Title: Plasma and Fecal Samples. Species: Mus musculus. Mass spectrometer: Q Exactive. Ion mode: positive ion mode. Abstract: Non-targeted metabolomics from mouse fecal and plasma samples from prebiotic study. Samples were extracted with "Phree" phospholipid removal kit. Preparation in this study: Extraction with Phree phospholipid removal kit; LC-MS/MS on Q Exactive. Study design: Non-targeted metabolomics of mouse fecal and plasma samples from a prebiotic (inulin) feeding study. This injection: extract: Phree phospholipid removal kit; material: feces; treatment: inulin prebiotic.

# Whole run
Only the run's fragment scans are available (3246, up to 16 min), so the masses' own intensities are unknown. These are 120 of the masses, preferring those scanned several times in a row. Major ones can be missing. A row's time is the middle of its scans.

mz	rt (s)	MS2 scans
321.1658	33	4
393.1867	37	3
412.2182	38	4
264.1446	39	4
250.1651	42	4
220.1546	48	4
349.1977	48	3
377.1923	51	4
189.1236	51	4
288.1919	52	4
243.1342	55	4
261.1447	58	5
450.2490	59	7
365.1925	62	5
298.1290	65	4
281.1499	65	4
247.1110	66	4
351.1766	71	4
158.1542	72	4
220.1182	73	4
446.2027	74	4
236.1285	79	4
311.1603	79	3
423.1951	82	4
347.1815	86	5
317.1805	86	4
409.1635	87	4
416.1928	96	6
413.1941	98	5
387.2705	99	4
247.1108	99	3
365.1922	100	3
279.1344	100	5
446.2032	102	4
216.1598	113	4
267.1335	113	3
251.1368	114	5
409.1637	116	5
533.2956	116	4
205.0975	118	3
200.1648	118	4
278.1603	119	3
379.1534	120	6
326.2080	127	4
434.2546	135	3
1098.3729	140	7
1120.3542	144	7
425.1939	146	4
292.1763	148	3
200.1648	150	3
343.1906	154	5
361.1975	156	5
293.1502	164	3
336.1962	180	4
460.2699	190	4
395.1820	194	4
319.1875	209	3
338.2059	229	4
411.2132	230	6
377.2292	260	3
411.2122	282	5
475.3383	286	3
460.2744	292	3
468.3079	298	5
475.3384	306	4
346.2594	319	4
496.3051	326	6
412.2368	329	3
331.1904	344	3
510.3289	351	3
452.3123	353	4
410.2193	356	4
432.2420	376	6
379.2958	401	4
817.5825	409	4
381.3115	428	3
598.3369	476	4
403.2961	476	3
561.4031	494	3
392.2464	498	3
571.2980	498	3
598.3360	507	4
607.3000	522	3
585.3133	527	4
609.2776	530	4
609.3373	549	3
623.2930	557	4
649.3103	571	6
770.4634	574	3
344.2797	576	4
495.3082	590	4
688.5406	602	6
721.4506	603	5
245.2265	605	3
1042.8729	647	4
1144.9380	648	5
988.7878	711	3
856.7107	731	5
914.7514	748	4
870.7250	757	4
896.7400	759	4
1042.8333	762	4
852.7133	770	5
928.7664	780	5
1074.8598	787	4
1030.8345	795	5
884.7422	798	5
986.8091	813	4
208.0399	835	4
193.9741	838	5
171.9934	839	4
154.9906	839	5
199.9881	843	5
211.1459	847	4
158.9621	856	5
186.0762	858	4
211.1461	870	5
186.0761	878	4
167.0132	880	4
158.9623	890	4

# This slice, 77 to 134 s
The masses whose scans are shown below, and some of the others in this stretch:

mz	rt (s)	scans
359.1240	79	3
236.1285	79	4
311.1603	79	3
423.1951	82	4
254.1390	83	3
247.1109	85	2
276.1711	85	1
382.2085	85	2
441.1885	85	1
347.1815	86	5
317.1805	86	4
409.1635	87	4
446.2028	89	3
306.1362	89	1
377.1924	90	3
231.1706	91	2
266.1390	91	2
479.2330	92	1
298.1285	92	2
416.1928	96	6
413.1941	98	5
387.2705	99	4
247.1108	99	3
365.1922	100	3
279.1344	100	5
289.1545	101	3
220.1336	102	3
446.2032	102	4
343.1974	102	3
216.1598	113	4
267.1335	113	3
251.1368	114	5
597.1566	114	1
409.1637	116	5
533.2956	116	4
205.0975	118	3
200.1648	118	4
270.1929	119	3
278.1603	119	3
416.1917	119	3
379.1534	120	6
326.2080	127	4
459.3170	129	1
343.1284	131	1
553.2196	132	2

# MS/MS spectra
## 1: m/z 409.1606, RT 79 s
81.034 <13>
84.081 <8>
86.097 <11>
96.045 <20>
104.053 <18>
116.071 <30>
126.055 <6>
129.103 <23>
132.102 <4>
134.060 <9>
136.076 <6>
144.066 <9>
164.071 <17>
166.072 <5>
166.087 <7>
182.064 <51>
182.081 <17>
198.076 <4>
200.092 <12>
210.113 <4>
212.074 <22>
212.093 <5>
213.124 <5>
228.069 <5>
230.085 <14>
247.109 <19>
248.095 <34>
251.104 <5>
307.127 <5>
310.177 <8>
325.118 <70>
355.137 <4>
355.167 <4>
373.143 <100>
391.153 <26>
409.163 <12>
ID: Precursor loses C6H10O5 to 247.109. Low-mass fragments fit 144.066 C6H10NO3+, 136.076 C8H10NO+, 129.103 C6H13N2O+, 126.055 C6H8NO2+, 116.071 C5H10NO2+, 96.045 C5H6NO+, 86.097 C5H12N+, 84.081 C5H10N+, 81.034 C5H5O+.

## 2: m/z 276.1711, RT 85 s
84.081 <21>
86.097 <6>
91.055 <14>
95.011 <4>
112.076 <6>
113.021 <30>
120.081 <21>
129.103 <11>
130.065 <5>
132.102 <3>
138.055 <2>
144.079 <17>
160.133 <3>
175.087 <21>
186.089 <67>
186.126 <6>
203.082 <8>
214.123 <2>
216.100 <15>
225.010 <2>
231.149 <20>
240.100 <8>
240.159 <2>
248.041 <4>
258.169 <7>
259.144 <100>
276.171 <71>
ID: Tentative composition C15H22N3O2+.
Peak assignments:
  84.081 C5H10N+
  86.097 C5H12N+
  91.055 C7H7+
  112.076 C6H10NO+
  113.021 C3H3N3O2+•
  120.081 C8H10N+
  129.103 C6H13N2O+
  130.065 C9H8N+
  175.087 C10H11N2O+
  203.082 C11H11N2O2+ (C4H11N lost)
  231.149 C14H19N2O+ (CH3NO lost)
  259.144 C15H19N2O2+ (NH3 lost)
  276.171 C15H22N3O2+ precursor

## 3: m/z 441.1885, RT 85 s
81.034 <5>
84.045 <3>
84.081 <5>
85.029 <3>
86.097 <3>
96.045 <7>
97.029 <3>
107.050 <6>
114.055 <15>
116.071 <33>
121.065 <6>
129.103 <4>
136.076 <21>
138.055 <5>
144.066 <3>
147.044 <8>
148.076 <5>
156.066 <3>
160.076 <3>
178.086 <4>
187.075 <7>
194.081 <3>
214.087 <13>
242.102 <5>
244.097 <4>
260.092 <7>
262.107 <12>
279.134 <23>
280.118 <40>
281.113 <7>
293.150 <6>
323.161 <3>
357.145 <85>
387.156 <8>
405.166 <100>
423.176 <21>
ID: Ion C20H29N2O9+, likely [M+H]+ of C20H28N2O9; structure open.
Candidates for C20H28N2O9 [M+H]+, with the chance of each:
  O=C(CNC(Cc1ccc(O)cc1)C(=O)N1CCCC1C(=O)O)C(O)C(O)C(O)CO (in silico) 0.09
  O=C(O)C1CCCN1C(=O)C(Cc1ccc(O)cc1)NCC1(O)OC(CO)C(O)C1O (in silico) 0.05
  something else 0.86
Peak assignments:
  81.034 C5H5O+
  84.081 C5H10N+
  96.045 C5H6NO+
  107.050 C7H7O+
  114.055 C5H8NO2+
  116.071 C5H10NO2+
  121.065 C8H9O+
  136.076 C8H10NO+
  138.055 C7H8NO2+
  147.044 C9H7O2+
  148.076 C9H10NO+
  178.086 C10H12NO2+
  187.075 C12H11O2+
  214.087 C13H12NO2+
  242.102 C11H16NO5+
  260.092 C14H14NO4+
  262.107 C14H16NO4+
  279.134 C14H19N2O4+
  280.118 C14H18NO5+
  281.113 C13H17N2O5+
  293.150 C15H21N2O4+
  357.145 C19H21N2O5+
  387.156 C20H23N2O6+ (3 H2O lost)
  405.166 C20H25N2O7+ (2 H2O lost)
  423.176 C20H27N2O8+ (H2O lost)

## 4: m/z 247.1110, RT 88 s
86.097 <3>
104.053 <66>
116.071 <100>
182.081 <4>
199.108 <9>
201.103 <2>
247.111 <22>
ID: Composition C10H19N2O3S+; not identified further.
Peak assignments:
  104.053 C4H10NS+
  116.071 C5H10NO2+
  199.108 C9H15N2O3+ (CH4S lost)
  247.111 C10H19N2O3S+ precursor

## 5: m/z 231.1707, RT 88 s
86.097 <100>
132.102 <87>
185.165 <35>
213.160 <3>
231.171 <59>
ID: Composition C11H23N2O3+; not identified further. Class: Carboxylic acids and derivatives.
Peak assignments:
  86.097 C5H12N+
  132.102 C6H14NO2+ (C5H9NO lost)
  185.165 C10H21N2O+ (CH2O2 lost)
  231.171 C11H23N2O3+ precursor

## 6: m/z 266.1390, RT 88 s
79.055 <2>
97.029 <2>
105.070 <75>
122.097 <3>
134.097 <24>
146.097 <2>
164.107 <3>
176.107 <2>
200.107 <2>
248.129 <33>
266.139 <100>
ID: Composition C14H20NO4+; not identified further.
Peak assignments:
  105.070 C8H9+
  122.097 C8H12N+
  134.097 C9H12N+
  248.129 C14H18NO3+ (H2O lost)
  266.139 C14H20NO4+ precursor

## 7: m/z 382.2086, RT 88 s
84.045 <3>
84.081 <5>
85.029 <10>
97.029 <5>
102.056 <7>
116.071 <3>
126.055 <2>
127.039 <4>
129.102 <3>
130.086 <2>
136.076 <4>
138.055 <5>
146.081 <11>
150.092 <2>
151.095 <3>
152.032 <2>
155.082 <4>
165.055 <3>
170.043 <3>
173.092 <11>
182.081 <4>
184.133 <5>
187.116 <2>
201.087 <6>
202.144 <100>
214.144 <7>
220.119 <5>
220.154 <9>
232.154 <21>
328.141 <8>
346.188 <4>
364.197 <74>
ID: Ion C16H32NO9+, likely [M+H]+ of C16H31NO9; structure open.
Peak assignments:
  84.081 C5H10N+
  85.029 C4H5O2+
  97.029 C5H5O2+
  102.056 C4H8NO2+
  136.076 C8H10NO+
  138.055 C7H8NO2+
  146.081 C6H12NO3+
  182.081 C9H12NO3+
  184.133 C10H18NO2+
  202.144 C10H20NO3+
  214.144 C11H20NO3+
  220.119 C9H18NO5+
  220.154 C10H22NO4+
  232.154 C11H22NO4+
  364.197 C16H30NO8+ (H2O lost)

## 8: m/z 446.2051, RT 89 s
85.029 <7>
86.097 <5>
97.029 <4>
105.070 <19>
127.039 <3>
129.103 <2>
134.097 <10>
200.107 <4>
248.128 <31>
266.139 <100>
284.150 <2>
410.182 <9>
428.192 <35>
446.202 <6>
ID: Ion C20H32NO10+, likely [M+H]+ of C20H31NO10; structure open.
Peak assignments:
  85.029 C4H5O2+
  86.097 C5H12N+
  97.029 C5H5O2+
  105.070 C8H9+
  134.097 C9H12N+
  248.128 C14H18NO3+
  266.139 C14H20NO4+
  410.182 C20H28NO8+ (2 H2O lost)
  428.192 C20H30NO9+ (H2O lost)
  446.202 C20H32NO10+ precursor

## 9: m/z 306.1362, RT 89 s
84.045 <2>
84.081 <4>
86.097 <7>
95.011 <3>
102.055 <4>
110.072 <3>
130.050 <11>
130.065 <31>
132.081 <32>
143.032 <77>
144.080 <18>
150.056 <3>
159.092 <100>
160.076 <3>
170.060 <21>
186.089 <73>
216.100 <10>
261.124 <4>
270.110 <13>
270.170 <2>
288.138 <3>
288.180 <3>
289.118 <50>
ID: Low-mass fragments fit 159.092 C10H11N2+, 132.081 C9H10N+, 130.065 C9H8N+, 130.050 C5H8NO3+, 86.097 C5H12N+.

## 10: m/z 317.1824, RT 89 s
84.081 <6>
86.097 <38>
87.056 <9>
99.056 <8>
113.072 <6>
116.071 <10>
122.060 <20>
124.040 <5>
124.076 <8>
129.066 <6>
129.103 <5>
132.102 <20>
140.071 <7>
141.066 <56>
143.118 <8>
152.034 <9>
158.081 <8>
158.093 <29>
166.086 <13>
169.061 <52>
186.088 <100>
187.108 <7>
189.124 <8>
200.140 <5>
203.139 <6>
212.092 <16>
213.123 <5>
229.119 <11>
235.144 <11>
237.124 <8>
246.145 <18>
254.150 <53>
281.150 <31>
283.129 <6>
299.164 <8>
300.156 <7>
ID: Ion C13H25N4O5+, likely [M+H]+ of C13H24N4O5; structure open.
Peak assignments:
  84.081 C5H10N+
  86.097 C5H12N+
  87.056 C3H7N2O+
  99.056 C4H7N2O+
  113.072 C5H9N2O+
  116.071 C5H10NO2+
  122.060 C7H8NO+
  124.040 C6H6NO2+
  124.076 C7H10NO+
  129.066 C5H9N2O2+
  129.103 C6H13N2O+
  132.102 C6H14NO2+
  140.071 C7H10NO2+
  141.066 C6H9N2O2+
  143.118 C7H15N2O+
  152.034 C7H6NO3+
  158.081 C7H12NO3+
  158.093 C6H12N3O2+
  166.086 C9H12NO2+
  169.061 C7H9N2O3+
  186.088 C7H12N3O3+
  187.108 C8H15N2O3+
  189.124 C8H17N2O3+
  200.140 C9H18N3O2+
  203.139 C9H19N2O3+
  212.092 C10H14NO4+
  213.123 C10H17N2O3+
  229.119 C10H17N2O4+ (C3H8N2O lost)
  237.124 C12H17N2O3+
  246.145 C10H20N3O4+ (C3H5NO lost)
  254.150 C12H20N3O3+ (CH5NO2 lost)
  300.156 C13H22N3O5+ (NH3 lost)

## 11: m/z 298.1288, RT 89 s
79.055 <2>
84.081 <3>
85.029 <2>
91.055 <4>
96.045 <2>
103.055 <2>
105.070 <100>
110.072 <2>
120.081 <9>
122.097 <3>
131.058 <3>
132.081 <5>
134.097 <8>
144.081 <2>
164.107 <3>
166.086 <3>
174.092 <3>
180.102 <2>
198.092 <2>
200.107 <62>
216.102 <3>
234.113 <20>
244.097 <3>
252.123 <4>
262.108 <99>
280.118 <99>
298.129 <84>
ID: Ion C14H20NO6+, likely [M+H]+ of C14H19NO6; structure open.
Candidates for C14H19NO6 [M+H]+, with the chance of each:
  O=C(NCCc1ccccc1)C1OC(O)C(O)C(O)C1O (in silico) 0.17
  Phenethylamine glucuronide, O=C(O)C1OC(NCCc2ccccc2)C(O)C(O)C1O 0.05
  O=CC(O)C(O)C(O)C(O)C(=O)NCCc1ccccc1 (in silico) 0.04
  something else 0.74
Peak assignments:
  105.070 C8H9+
  120.081 C8H10N+
  132.081 C9H10N+
  134.097 C9H12N+
  200.107 C13H14NO+
  234.113 C13H16NO3+ (CH2O2 + H2O lost)
  252.123 C13H18NO4+ (CH2O2 lost)
  262.108 C14H16NO4+ (2 H2O lost)
  280.118 C14H18NO5+ (H2O lost)
  298.129 C14H20NO6+ precursor

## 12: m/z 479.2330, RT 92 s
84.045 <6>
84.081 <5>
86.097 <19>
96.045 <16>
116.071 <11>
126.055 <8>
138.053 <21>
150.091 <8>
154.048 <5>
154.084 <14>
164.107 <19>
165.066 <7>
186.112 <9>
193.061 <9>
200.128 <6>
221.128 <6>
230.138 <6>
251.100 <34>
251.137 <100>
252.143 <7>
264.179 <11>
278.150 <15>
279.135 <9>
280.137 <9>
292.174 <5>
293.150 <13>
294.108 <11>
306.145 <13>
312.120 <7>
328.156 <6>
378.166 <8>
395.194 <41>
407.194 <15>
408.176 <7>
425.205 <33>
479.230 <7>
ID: Low-mass fragments fit 126.055 C6H8NO2+, 116.071 C5H10NO2+, 96.045 C5H6NO+, 86.097 C5H12N+, 84.081 C5H10N+, 84.045 C4H6NO+.

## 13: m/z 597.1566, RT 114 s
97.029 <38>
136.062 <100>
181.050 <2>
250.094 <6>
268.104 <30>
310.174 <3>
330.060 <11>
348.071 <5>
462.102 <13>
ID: [M+H]+ of C20H25N10O10P; a weak lead is Nc1ncnc2c1ncn2C1OC(COP(=O)(O)OC2C(CO)OC(n3cnc4c(N)ncnc43)C2O)C(O)C1O or something close to it.
Candidates for C20H25N10O10P [M+H]+, with the chance of each:
  Nc1ncnc2c1ncn2C1OC(COP(=O)(O)OC2C(CO)OC(n3cnc4c(N)ncnc43)C2O)C(O)C1O 0.32
  Nc1ncnc2c1ncn2C1OC(COP(=O)(O)OC2C(O)C(CO)OC2n2cnc3c(N)ncnc32)C(O)C1O 0.10
  Nc1ncnc2c1ncn2C1OC(COP(=O)(O)OCC2OC(n3cnc4c(N)ncnc43)C(O)C2O)C(O)C1O 0.04
  COC1OC(n2cnc3c(N)ncnc32)C(O)C1OP(=O)(O)OCC1OC(n2cnc3c(N)ncnc32)C(O)C1O 0.04
  something else 0.50
Peak assignments:
  97.029 C5H5O2+
  136.062 C5H6N5+

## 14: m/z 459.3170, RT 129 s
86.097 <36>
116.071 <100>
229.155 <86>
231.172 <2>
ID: Low-mass fragments fit 116.071 C5H10NO2+, 86.097 C5H12N+. Candidate ion formulas, none certain: C22H43N4O6+, score 0.14.

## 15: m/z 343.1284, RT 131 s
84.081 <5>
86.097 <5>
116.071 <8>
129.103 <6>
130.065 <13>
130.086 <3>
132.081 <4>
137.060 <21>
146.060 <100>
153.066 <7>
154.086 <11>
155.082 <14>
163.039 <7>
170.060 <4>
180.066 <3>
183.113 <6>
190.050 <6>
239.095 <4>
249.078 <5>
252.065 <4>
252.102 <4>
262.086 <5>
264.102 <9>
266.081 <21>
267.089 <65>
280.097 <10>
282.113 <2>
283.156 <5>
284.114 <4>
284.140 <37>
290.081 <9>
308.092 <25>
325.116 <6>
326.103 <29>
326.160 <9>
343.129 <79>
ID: Likely calcium adduct ion: CaC12H26NO6Na+.

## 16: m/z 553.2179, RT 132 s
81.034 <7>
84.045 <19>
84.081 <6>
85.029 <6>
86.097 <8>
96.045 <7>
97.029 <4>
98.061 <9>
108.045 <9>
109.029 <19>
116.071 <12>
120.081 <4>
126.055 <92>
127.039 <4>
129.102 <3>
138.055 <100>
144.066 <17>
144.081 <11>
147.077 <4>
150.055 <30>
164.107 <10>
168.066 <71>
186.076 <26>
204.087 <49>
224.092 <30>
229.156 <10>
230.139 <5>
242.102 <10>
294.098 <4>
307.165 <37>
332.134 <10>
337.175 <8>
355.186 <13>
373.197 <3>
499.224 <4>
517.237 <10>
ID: Low-mass fragments fit 164.107 C10H14NO+, 144.081 C10H10N+, 144.066 C6H10NO3+, 138.055 C7H8NO2+, 126.055 C6H8NO2+, 116.071 C5H10NO2+, 109.029 C6H5O2+, 108.045 C6H6NO+, 98.061 C5H8NO+, 96.045 C5H6NO+, 86.097 C5H12N+, 85.029 C4H5O2+, 84.081 C5H10N+, 84.045 C4H6NO+, 81.034 C5H5O+. Candidate ion formulas, none certain: C29H33N2O9+, score 0.21.

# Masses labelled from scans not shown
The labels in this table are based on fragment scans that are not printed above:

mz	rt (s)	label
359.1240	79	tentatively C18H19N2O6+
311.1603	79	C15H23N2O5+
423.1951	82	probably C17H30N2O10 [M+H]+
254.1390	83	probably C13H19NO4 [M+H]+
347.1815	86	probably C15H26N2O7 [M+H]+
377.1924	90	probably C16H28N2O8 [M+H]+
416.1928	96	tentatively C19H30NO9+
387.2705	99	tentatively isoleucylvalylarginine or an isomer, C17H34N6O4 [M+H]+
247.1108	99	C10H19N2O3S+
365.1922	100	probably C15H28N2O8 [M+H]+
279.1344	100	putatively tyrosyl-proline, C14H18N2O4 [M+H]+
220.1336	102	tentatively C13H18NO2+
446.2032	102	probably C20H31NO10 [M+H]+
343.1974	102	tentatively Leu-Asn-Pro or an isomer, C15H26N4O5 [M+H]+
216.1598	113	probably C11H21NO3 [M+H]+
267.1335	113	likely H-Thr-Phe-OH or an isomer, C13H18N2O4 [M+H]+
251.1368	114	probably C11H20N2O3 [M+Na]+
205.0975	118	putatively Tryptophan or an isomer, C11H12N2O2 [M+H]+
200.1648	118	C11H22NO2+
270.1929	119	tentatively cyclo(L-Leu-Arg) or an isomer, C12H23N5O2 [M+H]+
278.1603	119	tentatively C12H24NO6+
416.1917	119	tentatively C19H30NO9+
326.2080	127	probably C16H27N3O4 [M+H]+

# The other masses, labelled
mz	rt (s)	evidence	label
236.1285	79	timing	probably [M+H-H2O]+ of the molecule that gives 254.1390 (C13H19NO4)
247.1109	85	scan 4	C10H19N2O3S+
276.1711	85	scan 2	tentatively C15H22N3O2+
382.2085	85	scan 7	probably C16H31NO9 [M+H]+
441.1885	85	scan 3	probably C20H28N2O9 [M+H]+
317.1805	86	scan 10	probably C13H24N4O5 [M+H]+
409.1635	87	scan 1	not assigned
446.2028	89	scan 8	probably C20H31NO10 [M+H]+
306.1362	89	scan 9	not assigned
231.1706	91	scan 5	C11H23N2O3+
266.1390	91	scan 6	C14H20NO4+
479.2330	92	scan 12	not assigned
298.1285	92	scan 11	probably C14H19NO6 [M+H]+
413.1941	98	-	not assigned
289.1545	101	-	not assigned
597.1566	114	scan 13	tentatively Nc1ncnc2c1ncn2C1OC(COP(=O)(O)OC2C(CO)OC(n3cnc4c(N)ncnc43)C2O)C(O)C1O or an isomer, C20H25N10O10P [M+H]+
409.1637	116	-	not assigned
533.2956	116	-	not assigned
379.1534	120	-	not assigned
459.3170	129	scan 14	not assigned
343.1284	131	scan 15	probably a calcium adduct ion
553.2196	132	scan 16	not assigned

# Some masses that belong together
- At 83 s, 2 masses probably come from one molecule, C13H19NO4: 254.1390 [M+H]+ and 236.1285 [M+H-H2O]+.